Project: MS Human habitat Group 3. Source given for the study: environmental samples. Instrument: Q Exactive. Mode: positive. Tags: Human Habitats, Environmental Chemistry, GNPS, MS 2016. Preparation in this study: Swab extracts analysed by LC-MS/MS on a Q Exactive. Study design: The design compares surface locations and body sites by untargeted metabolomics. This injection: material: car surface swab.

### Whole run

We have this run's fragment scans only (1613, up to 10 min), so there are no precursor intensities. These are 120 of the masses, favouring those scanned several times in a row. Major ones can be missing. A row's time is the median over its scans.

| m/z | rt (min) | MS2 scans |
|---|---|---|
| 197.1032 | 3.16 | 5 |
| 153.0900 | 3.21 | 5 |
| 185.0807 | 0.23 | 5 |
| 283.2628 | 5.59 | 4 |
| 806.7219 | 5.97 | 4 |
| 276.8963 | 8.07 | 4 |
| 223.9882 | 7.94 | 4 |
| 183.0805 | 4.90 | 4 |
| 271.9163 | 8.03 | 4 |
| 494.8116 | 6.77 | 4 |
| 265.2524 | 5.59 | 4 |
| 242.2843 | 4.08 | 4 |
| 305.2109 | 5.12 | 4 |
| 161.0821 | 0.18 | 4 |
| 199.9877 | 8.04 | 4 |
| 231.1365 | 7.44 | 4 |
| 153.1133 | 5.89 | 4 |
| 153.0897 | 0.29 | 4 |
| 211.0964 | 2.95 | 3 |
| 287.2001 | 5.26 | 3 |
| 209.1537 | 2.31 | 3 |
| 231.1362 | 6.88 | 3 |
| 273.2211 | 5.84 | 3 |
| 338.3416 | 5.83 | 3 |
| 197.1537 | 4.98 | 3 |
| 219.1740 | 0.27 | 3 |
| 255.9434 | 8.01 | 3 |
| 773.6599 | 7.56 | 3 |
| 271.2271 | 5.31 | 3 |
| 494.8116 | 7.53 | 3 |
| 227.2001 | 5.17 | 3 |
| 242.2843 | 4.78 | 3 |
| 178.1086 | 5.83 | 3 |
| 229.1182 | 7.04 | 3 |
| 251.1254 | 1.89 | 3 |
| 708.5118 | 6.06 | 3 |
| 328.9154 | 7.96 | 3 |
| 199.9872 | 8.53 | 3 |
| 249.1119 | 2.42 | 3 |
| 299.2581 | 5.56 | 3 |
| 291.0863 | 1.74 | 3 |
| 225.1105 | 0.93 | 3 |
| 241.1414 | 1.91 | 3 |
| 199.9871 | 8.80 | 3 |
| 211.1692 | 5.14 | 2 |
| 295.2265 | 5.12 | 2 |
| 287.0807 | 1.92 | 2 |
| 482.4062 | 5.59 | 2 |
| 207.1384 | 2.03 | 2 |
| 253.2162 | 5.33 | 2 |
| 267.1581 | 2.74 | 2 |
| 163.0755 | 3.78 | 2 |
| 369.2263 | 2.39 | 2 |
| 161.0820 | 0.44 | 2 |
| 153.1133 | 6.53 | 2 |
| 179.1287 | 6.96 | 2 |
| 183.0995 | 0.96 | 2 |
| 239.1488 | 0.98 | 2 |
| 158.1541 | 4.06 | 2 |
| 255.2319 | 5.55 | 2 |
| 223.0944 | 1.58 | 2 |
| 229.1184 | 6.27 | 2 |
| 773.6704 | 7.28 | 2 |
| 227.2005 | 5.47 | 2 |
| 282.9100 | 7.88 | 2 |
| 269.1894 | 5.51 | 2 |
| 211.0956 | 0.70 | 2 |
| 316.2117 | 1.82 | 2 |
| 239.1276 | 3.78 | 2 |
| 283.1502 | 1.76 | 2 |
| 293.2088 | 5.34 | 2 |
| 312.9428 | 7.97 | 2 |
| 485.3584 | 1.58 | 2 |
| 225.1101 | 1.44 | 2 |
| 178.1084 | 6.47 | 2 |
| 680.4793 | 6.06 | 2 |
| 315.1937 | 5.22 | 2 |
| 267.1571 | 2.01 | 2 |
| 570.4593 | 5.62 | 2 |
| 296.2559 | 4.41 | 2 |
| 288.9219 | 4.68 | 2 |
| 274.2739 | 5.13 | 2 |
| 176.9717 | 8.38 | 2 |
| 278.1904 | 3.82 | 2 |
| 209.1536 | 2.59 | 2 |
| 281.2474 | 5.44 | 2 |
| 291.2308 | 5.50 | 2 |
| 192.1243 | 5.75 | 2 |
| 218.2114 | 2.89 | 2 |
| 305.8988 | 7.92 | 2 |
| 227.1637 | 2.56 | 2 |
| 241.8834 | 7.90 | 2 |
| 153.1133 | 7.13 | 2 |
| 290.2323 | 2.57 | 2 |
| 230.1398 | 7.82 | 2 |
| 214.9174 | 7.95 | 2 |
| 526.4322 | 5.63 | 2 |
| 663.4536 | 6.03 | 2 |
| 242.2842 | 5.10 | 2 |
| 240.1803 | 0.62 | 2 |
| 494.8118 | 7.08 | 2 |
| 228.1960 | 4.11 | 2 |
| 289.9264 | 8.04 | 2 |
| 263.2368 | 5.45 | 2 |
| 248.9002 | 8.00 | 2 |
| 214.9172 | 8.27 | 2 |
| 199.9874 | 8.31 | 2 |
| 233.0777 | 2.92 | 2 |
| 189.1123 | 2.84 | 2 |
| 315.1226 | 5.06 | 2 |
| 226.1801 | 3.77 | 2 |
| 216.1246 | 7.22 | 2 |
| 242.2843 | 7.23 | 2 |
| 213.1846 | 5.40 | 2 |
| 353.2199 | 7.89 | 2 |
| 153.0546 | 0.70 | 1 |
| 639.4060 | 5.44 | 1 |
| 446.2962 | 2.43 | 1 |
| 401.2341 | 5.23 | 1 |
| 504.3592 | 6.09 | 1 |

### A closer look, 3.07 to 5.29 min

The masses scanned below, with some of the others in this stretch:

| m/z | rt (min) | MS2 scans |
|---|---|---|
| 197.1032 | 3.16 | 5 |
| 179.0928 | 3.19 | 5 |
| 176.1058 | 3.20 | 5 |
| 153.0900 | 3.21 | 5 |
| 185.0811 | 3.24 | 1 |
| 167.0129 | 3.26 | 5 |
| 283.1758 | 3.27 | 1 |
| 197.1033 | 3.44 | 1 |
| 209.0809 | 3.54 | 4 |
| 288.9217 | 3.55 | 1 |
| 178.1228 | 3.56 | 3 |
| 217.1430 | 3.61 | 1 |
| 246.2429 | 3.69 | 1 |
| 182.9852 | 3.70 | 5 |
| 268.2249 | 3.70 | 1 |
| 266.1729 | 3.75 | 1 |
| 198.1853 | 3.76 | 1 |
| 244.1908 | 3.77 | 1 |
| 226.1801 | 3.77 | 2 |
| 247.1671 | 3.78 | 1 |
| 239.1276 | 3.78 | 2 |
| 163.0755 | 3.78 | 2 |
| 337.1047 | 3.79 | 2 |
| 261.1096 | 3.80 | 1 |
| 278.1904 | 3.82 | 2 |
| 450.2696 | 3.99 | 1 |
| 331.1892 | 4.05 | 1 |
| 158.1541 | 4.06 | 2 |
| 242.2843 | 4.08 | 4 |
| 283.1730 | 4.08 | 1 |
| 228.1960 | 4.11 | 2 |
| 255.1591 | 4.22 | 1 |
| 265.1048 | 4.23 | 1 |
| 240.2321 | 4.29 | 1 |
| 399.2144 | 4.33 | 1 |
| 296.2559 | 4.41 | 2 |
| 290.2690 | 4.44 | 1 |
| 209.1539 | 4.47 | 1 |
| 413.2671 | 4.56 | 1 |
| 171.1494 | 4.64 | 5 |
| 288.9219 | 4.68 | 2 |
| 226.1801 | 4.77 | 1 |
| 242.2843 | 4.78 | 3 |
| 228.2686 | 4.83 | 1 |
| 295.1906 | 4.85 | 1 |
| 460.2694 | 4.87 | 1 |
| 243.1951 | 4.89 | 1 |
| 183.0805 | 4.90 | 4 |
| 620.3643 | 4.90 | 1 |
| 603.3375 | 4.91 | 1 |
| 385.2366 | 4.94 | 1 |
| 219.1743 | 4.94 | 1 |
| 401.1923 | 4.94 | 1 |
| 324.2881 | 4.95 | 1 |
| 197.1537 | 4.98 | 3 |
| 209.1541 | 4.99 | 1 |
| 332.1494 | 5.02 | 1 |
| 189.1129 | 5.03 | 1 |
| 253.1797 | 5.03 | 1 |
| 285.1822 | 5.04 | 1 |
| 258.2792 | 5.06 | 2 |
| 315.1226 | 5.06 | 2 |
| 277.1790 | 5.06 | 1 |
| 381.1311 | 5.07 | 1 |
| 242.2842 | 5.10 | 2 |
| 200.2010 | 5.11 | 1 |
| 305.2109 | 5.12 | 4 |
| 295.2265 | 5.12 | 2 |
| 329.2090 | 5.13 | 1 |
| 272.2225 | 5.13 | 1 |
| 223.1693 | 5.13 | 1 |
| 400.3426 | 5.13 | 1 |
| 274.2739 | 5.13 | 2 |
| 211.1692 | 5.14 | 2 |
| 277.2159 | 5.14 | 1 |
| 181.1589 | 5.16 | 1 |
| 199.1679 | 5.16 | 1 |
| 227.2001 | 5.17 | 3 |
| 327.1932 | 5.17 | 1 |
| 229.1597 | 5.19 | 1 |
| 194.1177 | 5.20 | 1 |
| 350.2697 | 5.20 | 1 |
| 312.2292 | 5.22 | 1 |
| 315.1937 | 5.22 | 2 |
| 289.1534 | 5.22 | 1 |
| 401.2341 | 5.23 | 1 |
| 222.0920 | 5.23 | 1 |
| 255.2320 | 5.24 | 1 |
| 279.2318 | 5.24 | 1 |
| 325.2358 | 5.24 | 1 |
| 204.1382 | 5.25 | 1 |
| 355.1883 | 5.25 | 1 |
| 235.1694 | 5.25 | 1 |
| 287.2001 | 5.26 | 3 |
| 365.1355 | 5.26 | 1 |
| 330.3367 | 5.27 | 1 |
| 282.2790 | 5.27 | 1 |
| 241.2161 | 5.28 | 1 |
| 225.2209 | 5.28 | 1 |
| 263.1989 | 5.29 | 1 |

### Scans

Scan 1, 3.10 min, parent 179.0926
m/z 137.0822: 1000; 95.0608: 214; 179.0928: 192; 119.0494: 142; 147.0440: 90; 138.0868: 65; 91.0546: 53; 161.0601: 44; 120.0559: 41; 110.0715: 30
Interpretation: Tentative composition C8H11N4O+. (p = 0.80).
Annotated peaks: 179.0928 C8H11N4O+ (precursor) | 137.0822 C6H9N4+ (C2H2O lost) | 120.0559 C6H6N3+ (C2H5NO lost) | 95.0608 C5H7N2+ (C3H4N2O lost)

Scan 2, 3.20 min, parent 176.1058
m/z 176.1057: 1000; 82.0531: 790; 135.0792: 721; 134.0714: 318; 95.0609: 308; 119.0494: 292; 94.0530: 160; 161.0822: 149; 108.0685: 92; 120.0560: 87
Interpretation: Fragments with one fitting formula: 134.0714 C7H8N3+, 120.0560 C6H6N3+. Formula: undetermined. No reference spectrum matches.

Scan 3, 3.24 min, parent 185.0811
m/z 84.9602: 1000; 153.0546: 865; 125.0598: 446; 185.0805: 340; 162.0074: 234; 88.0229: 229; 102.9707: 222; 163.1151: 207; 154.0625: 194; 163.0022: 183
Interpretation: Likely formula C9H12O4 ([M+H]+, ion C9H13O4+). Some main peaks are unassigned, so the spectrum may be mixed.

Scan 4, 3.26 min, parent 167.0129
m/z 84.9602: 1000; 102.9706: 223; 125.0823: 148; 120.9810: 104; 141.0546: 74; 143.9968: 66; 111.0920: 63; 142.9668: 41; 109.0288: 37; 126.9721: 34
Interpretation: Likely inorganic or metal-containing ion. (p = 0.80)

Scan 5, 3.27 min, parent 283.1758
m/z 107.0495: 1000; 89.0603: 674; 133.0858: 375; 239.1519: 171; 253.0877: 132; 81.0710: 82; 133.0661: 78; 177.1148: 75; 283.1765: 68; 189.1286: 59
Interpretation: Fragments with one fitting formula: 89.0603 C4H9O2+. Commonly read as 89.0603 (polyethylene glycol unit), though other structures fit. Candidate ion formulas, none certain: C12H27O7+, score 0.33; C13H23N4O3+, score 0.24. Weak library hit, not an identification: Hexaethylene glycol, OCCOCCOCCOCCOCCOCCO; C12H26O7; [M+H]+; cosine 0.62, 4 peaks.

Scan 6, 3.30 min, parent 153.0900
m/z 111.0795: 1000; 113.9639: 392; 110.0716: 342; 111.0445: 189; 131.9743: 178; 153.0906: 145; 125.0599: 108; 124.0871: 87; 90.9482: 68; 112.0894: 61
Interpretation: Losses from the precursor: C2H4 to 125.0599, C2H2O to 111.0795, C3H6 to 111.0445. Fragments with one fitting formula: 125.0599 C7H9O2+, 124.0871 C6H10N3+, 111.0445 C6H7O2+, 110.0716 C5H8N3+. Commonly read as 110.0716 (histidine immonium), though other structures fit. Formula: undetermined. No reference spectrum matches.

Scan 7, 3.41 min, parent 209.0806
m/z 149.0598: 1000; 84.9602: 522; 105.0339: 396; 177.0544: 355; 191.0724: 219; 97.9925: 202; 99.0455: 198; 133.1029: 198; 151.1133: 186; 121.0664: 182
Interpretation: Likely formula C11H12O4 ([M+H]+, ion C11H13O4+).

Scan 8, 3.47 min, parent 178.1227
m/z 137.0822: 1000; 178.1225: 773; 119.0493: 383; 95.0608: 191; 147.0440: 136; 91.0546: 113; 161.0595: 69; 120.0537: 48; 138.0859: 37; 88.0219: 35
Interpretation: Composition C11H16NO+; not identified further. A better scan would help confirm this.

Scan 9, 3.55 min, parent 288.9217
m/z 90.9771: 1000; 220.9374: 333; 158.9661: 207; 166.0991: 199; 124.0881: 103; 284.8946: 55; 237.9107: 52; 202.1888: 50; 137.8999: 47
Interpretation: Likely inorganic or metal-containing ion. (p = 0.80)

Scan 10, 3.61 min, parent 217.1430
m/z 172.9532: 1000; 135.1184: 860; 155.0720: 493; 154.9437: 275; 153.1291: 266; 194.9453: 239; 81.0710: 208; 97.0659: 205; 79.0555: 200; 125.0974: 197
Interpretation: Composition C11H21O4+; not identified further. A better scan would help confirm this.

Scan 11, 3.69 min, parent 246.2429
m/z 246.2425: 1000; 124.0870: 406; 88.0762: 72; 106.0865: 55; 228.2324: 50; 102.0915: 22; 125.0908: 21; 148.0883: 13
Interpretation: Composition C14H32NO2+; not identified further.

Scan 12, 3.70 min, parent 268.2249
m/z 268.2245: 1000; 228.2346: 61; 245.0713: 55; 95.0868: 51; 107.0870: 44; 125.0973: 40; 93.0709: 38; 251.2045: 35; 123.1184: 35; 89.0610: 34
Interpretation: Tentative composition C14H31NNaO2+. Another ion of the same compound would help confirm this.

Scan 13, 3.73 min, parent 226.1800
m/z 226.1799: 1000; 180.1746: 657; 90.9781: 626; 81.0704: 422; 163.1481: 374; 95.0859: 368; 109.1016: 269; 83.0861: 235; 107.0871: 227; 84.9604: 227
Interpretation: Tentative composition C13H24NO2+. A better scan would help confirm this.

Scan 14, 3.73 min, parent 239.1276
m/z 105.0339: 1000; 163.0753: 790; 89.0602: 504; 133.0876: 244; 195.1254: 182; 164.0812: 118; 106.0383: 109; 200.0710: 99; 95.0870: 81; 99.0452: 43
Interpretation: Likely formula C13H18O4 ([M+H]+, ion C13H19O4+). A better scan would help confirm this. (p = 0.79).
Annotated peaks: 163.0753 C10H11O2+ (C3H8O2 lost) | 105.0339 C7H5O+ (C6H14O3 lost) | 99.0452 C5H7O2+ (C8H12O2 lost) | 89.0602 C4H9O2+ (C9H10O2 lost)

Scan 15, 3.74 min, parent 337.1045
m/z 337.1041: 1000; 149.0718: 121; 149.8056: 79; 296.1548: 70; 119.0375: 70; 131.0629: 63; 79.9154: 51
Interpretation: Composition C18H18NaO5+; not identified further. Another ion of the same compound would help confirm this.

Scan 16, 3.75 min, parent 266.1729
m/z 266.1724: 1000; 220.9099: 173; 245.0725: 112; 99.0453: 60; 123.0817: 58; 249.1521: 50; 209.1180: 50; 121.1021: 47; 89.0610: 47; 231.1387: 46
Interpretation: Tentative composition C13H25NNaO3+. Another ion of the same compound would help confirm this.

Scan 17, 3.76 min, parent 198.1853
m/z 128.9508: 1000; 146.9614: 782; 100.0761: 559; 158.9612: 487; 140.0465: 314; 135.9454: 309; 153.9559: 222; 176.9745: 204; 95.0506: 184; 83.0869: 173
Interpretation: Composition C12H24NO+; not identified further. A better scan would help confirm this. Some main peaks are unassigned, so the spectrum may be mixed.

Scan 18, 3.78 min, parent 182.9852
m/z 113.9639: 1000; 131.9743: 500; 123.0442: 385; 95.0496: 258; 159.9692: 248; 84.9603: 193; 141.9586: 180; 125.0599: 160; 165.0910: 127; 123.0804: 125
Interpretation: Probably not a sample metabolite as such: iron adduct ion, FeC5H7N2O2+. (p = 0.78)

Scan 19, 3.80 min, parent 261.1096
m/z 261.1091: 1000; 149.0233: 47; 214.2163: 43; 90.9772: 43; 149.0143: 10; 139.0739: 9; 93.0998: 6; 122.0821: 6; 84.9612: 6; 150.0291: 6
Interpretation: Elutes with scan 14, and the two masses fit one molecule, C13H18O4, as [M+H]+ there and [M+Na]+ here. So this ion is probably C13H18NaO4+.

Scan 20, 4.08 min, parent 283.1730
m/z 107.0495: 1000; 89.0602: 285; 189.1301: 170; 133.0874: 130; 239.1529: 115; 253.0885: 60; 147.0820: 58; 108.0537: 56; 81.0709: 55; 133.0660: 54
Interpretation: Fragments with one fitting formula: 107.0495 C7H7O+, 89.0602 C4H9O2+. Commonly read as 89.0602 (polyethylene glycol unit), though other structures fit. Formula: undetermined. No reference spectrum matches.

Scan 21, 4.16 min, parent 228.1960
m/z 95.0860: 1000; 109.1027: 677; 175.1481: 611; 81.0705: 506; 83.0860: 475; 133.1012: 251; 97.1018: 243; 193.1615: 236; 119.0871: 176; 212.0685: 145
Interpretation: Composition C13H26NO2+; not identified further. A better scan would help confirm this. (p = 0.98).
Annotated peaks: 175.1481 C13H19+ (2 H2O + NH3 lost) | 133.1012 C10H13+ | 97.1018 C7H13+ (C6H13NO2 lost) | 95.0860 C7H11+ (C6H15NO2 lost) | 83.0860 C6H11+ (C7H15NO2 lost) | 81.0705 C6H9+ (C7H17NO2 lost)

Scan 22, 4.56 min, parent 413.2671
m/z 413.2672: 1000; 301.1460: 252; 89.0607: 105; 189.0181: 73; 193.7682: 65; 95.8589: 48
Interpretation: Tentative composition C24H38NaO4+.

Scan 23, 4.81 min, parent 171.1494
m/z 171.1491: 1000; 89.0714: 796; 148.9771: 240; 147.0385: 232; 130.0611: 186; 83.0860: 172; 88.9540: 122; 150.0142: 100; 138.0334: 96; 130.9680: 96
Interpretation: Likely formula C9H18N2O ([M+H]+, ion C9H19N2O+).

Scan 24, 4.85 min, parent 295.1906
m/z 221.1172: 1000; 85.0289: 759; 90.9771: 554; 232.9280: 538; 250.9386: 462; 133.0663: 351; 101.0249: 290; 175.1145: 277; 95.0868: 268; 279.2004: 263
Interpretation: Composition C17H27O4+; not identified further. Some main peaks are unassigned, so the spectrum may be mixed.

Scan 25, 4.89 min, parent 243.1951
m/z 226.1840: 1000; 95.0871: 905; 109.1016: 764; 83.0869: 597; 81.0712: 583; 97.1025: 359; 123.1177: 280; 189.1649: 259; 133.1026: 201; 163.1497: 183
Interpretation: Likely formula C14H26O3 ([M+H]+, ion C14H27O3+).

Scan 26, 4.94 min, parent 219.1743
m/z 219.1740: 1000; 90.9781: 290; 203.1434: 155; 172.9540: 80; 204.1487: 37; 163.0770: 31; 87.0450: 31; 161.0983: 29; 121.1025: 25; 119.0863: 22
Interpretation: Tentative composition C15H23O+.

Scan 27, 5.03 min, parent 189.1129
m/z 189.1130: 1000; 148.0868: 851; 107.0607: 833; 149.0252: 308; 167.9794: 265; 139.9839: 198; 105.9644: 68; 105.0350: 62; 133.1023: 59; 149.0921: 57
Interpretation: Tentative composition C9H17O4+. Possibly formed in the source. Some main peaks are unassigned, so the spectrum may be mixed.

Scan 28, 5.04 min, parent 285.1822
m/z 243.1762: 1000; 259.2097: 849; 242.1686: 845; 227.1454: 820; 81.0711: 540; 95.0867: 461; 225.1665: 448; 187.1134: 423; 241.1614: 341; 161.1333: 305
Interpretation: Fragments with one fitting formula: 161.1333 C12H17+. Formula: undetermined. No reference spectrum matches.

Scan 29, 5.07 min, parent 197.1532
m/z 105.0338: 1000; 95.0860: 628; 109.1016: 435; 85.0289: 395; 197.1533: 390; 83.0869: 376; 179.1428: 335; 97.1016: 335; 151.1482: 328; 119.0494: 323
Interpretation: Composition C12H21O2+; not identified further.

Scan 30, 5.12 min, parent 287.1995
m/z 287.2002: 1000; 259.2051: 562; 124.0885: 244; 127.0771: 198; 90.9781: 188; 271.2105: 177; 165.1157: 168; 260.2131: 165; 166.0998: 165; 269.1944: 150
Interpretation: Tentative composition C19H27O2+. Another ion of the same compound would help confirm this.

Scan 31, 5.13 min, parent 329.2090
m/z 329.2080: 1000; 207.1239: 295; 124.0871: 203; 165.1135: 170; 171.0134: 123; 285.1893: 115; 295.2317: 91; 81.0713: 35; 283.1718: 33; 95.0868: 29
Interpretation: Fragments with one fitting formula: 124.0871 C6H10N3+. Formula: undetermined. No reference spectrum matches.

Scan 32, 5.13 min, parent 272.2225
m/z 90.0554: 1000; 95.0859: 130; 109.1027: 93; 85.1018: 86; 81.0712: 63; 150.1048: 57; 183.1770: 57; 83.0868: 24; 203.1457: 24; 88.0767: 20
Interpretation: Likely formula C15H29NO3 ([M+H]+, ion C15H30NO3+). A better scan would help confirm this. (p = 0.77).
Annotated peaks: 95.0859 C7H11+ (C8H19NO3 lost) | 90.0554 C3H8NO2+ (C12H22O lost) | 85.1018 C6H13+ (C9H17NO3 lost)

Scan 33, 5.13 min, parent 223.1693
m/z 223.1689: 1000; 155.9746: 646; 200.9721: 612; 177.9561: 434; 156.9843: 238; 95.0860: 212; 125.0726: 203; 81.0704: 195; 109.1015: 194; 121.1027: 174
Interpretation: Tentative composition C14H23O2+. Some main peaks are unassigned, so the spectrum may be mixed.

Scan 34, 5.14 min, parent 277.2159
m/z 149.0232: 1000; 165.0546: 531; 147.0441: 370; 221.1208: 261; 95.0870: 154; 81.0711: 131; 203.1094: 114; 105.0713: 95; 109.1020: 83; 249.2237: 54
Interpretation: Composition C18H29O2+; not identified further. A better scan would help confirm this. Some main peaks are unassigned, so the spectrum may be mixed.

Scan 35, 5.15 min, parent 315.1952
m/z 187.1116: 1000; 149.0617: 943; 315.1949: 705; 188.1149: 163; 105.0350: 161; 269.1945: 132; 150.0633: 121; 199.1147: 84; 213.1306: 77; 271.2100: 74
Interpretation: Tentative composition C20H27O3+. Another ion of the same compound would help confirm this.

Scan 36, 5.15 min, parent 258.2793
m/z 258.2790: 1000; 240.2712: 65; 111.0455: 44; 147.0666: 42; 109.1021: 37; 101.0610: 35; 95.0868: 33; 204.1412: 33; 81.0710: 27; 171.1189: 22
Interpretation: Tentative composition C16H36NO+. A better scan would help confirm this.

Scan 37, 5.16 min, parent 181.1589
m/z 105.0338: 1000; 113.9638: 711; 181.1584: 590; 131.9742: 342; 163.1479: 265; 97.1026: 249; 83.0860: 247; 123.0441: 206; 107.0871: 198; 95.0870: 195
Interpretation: Composition C12H21O+; not identified further. Some main peaks are unassigned, so the spectrum may be mixed.

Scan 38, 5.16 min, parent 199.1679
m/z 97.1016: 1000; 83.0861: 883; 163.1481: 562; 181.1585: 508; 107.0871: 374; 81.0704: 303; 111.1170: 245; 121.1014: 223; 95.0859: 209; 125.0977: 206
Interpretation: Likely formula C12H22O2 ([M+H]+, ion C12H23O2+). (p = 0.81).
Annotated peaks: 181.1585 C12H21O+ (H2O lost) | 163.1481 C12H19+ (2 H2O lost) | 121.1014 C9H13+ | 111.1170 C8H15+ (C4H8O2 lost) | 97.1016 C7H13+ (C5H10O2 lost) | 95.0859 C7H11+ (C5H12O2 lost) | 83.0861 C6H11+ (C6H12O2 lost) | 81.0704 C6H9+ (C6H14O2 lost)

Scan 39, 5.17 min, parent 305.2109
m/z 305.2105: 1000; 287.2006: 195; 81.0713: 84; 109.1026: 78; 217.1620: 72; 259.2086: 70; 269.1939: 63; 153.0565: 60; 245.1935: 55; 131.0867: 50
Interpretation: Composition C19H29O3+; not identified further. A better scan would help confirm this.

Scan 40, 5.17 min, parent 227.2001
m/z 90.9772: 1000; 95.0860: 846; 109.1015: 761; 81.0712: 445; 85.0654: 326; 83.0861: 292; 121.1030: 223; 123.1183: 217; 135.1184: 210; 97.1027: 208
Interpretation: Fragments with one fitting formula: 109.1015 C8H13+, 95.0860 C7H11+, 85.0654 C5H9O+, 83.0861 C6H11+. Formula: undetermined. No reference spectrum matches.

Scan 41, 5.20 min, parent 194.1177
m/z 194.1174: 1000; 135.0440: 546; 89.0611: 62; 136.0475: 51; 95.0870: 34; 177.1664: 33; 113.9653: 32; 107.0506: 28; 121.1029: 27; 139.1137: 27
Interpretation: Composition C11H16NO2+; not identified further. A better scan would help confirm this. (p = 0.98).
Annotated peaks: 194.1174 C11H16NO2+ (precursor) | 135.0440 C8H7O2+ (C3H9N lost)

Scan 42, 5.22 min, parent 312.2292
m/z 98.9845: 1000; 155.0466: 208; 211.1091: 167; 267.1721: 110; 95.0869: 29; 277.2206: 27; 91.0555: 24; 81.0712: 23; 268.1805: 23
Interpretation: Tentative composition C16H35KNO2+. Another ion of the same compound would help confirm this. (p = 0.88).
Annotated peaks: 267.1721 C14H28KO2+ (C2H7N lost) | 211.1091 C10H20KO2+ (C6H15N lost) | 155.0466 C6H12KO2+ (C10H23N lost) | 98.9845 C2H4KO2+

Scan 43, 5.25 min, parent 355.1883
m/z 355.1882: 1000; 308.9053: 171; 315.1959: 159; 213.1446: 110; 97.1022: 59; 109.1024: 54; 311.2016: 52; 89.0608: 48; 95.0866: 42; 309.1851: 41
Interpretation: Tentative composition C20H28NaO4+. Another ion of the same compound would help confirm this.

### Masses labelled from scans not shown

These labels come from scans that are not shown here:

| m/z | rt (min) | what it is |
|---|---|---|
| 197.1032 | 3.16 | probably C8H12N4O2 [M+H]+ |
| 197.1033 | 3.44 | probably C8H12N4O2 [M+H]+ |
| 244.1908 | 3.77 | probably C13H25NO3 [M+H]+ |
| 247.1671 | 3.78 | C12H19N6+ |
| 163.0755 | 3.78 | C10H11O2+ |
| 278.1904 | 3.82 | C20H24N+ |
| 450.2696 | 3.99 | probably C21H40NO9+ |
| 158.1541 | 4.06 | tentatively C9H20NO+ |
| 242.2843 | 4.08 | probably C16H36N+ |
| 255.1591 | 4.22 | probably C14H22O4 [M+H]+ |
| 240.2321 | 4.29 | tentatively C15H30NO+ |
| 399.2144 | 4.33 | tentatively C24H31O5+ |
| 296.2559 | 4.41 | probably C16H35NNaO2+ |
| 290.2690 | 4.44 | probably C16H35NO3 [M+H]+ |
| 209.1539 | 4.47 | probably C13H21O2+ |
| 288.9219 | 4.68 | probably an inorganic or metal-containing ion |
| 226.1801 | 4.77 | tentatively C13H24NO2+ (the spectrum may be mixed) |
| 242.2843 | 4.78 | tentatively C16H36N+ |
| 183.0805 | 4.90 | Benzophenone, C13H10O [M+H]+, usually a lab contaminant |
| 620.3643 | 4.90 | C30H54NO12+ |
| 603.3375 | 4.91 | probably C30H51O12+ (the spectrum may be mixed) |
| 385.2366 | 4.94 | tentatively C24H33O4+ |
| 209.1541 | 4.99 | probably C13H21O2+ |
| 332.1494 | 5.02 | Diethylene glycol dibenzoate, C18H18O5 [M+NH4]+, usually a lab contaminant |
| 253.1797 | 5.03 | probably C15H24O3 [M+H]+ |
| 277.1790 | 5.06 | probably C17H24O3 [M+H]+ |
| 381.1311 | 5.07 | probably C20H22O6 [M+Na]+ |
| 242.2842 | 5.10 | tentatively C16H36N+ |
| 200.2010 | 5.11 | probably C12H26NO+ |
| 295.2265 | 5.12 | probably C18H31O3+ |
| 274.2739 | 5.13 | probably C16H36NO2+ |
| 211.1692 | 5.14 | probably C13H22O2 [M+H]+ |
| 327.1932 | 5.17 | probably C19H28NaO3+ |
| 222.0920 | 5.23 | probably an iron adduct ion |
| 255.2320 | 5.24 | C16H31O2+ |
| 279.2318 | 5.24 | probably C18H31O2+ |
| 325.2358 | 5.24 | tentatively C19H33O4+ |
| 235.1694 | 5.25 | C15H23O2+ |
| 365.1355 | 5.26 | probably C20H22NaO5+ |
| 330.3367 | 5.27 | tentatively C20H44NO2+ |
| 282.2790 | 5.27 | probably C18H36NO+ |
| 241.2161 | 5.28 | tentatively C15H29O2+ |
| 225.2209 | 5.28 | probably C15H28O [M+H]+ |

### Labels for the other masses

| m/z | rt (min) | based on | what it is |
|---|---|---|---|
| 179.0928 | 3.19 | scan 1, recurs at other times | tentatively C8H11N4O+ (perhaps background, or a peak's tail) |
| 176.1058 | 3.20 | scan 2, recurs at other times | no label (perhaps background, or a peak's tail) |
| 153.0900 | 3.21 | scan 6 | no label |
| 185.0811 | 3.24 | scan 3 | probably C9H12O4 [M+H]+ (the spectrum may be mixed) |
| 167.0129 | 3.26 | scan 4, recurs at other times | probably an inorganic or metal-containing ion (perhaps background, or a peak's tail) |
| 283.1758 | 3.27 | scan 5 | no label |
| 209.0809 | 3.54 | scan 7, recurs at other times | probably C11H12O4 [M+H]+ (perhaps background, or a peak's tail) |
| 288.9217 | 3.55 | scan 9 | probably an inorganic or metal-containing ion |
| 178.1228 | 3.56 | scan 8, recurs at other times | probably C11H16NO+ (perhaps background, or a peak's tail) |
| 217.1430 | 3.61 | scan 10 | probably C11H21O4+ |
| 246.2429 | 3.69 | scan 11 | probably C14H32NO2+ |
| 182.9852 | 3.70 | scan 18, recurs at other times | probably an iron adduct ion (perhaps background, or a peak's tail) |
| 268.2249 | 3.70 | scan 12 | tentatively C14H31NNaO2+ |
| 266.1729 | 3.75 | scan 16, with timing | probably [M+Na]+ of the molecule that gives 244.1908 (C13H25NO3) |
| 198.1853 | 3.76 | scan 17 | probably C12H24NO+ (the spectrum may be mixed) |
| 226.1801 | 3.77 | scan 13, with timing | probably [M+H-H2O]+ of the molecule that gives 244.1908 (C13H25NO3) |
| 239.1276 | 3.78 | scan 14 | probably C13H18O4 [M+H]+ |
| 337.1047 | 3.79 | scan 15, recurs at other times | probably C18H18NaO5+ (perhaps background, or a peak's tail) |
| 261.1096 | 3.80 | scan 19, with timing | probably [M+Na]+ of the molecule that gives 239.1276 (C13H18O4) |
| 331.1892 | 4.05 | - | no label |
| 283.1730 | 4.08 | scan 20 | no label |
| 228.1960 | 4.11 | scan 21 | probably C13H26NO2+ |
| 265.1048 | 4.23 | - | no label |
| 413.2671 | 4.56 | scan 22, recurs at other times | tentatively C24H38NaO4+ (perhaps background, or a peak's tail) |
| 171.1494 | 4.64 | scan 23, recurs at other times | probably C9H18N2O [M+H]+ (perhaps background, or a peak's tail) |
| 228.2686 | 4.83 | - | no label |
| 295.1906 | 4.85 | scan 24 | probably C17H27O4+ (the spectrum may be mixed) |
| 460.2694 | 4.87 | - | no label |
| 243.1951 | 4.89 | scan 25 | probably C14H26O3 [M+H]+ |
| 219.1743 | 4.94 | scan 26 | tentatively C15H23O+ |
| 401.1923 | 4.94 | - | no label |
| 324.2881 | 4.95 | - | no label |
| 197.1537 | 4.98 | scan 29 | probably C12H21O2+ |
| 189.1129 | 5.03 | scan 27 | tentatively C9H17O4+ (the spectrum may be mixed) |
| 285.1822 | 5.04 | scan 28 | no label |
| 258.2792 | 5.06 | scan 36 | tentatively C16H36NO+ |
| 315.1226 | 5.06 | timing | probably [M+H]+ of the molecule that gives 332.1494 (Diethylene glycol dibenzoate), usually a lab contaminant |
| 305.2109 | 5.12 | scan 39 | probably C19H29O3+ |
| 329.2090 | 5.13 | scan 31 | no label |
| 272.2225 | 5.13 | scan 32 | probably C15H29NO3 [M+H]+ |
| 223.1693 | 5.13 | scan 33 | tentatively C14H23O2+ (the spectrum may be mixed) |
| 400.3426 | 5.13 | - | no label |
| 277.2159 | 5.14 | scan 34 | probably C18H29O2+ (the spectrum may be mixed) |
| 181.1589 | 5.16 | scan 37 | probably C12H21O+ (the spectrum may be mixed) |
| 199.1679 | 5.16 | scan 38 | probably C12H22O2 [M+H]+ |
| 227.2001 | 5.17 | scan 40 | no label |
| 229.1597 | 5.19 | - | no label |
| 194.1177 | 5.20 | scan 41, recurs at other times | probably C11H16NO2+ (perhaps background, or a peak's tail) |
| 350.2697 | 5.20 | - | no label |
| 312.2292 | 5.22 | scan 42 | tentatively C16H35KNO2+ |
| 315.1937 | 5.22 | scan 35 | tentatively C20H27O3+ |
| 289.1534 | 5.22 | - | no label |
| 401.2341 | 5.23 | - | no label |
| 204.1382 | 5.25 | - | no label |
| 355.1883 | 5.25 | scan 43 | tentatively C20H28NaO4+ |
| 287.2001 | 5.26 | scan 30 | tentatively C19H27O2+ |
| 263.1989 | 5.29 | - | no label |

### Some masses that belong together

- At 3.77 min, 3 masses probably come from one molecule, C13H25NO3: 244.1908 [M+H]+, 266.1729 [M+Na]+ and 226.1801 [M+H-H2O]+.
- At 3.78 min, 2 masses probably come from one molecule, C13H18O4: 239.1276 [M+H]+ and 261.1096 [M+Na]+.
- At 5.02 min, 2 masses probably come from one molecule, Diethylene glycol dibenzoate (C18H18O5), usually a lab contaminant: 332.1494 [M+NH4]+ and 315.1226 [M+H]+.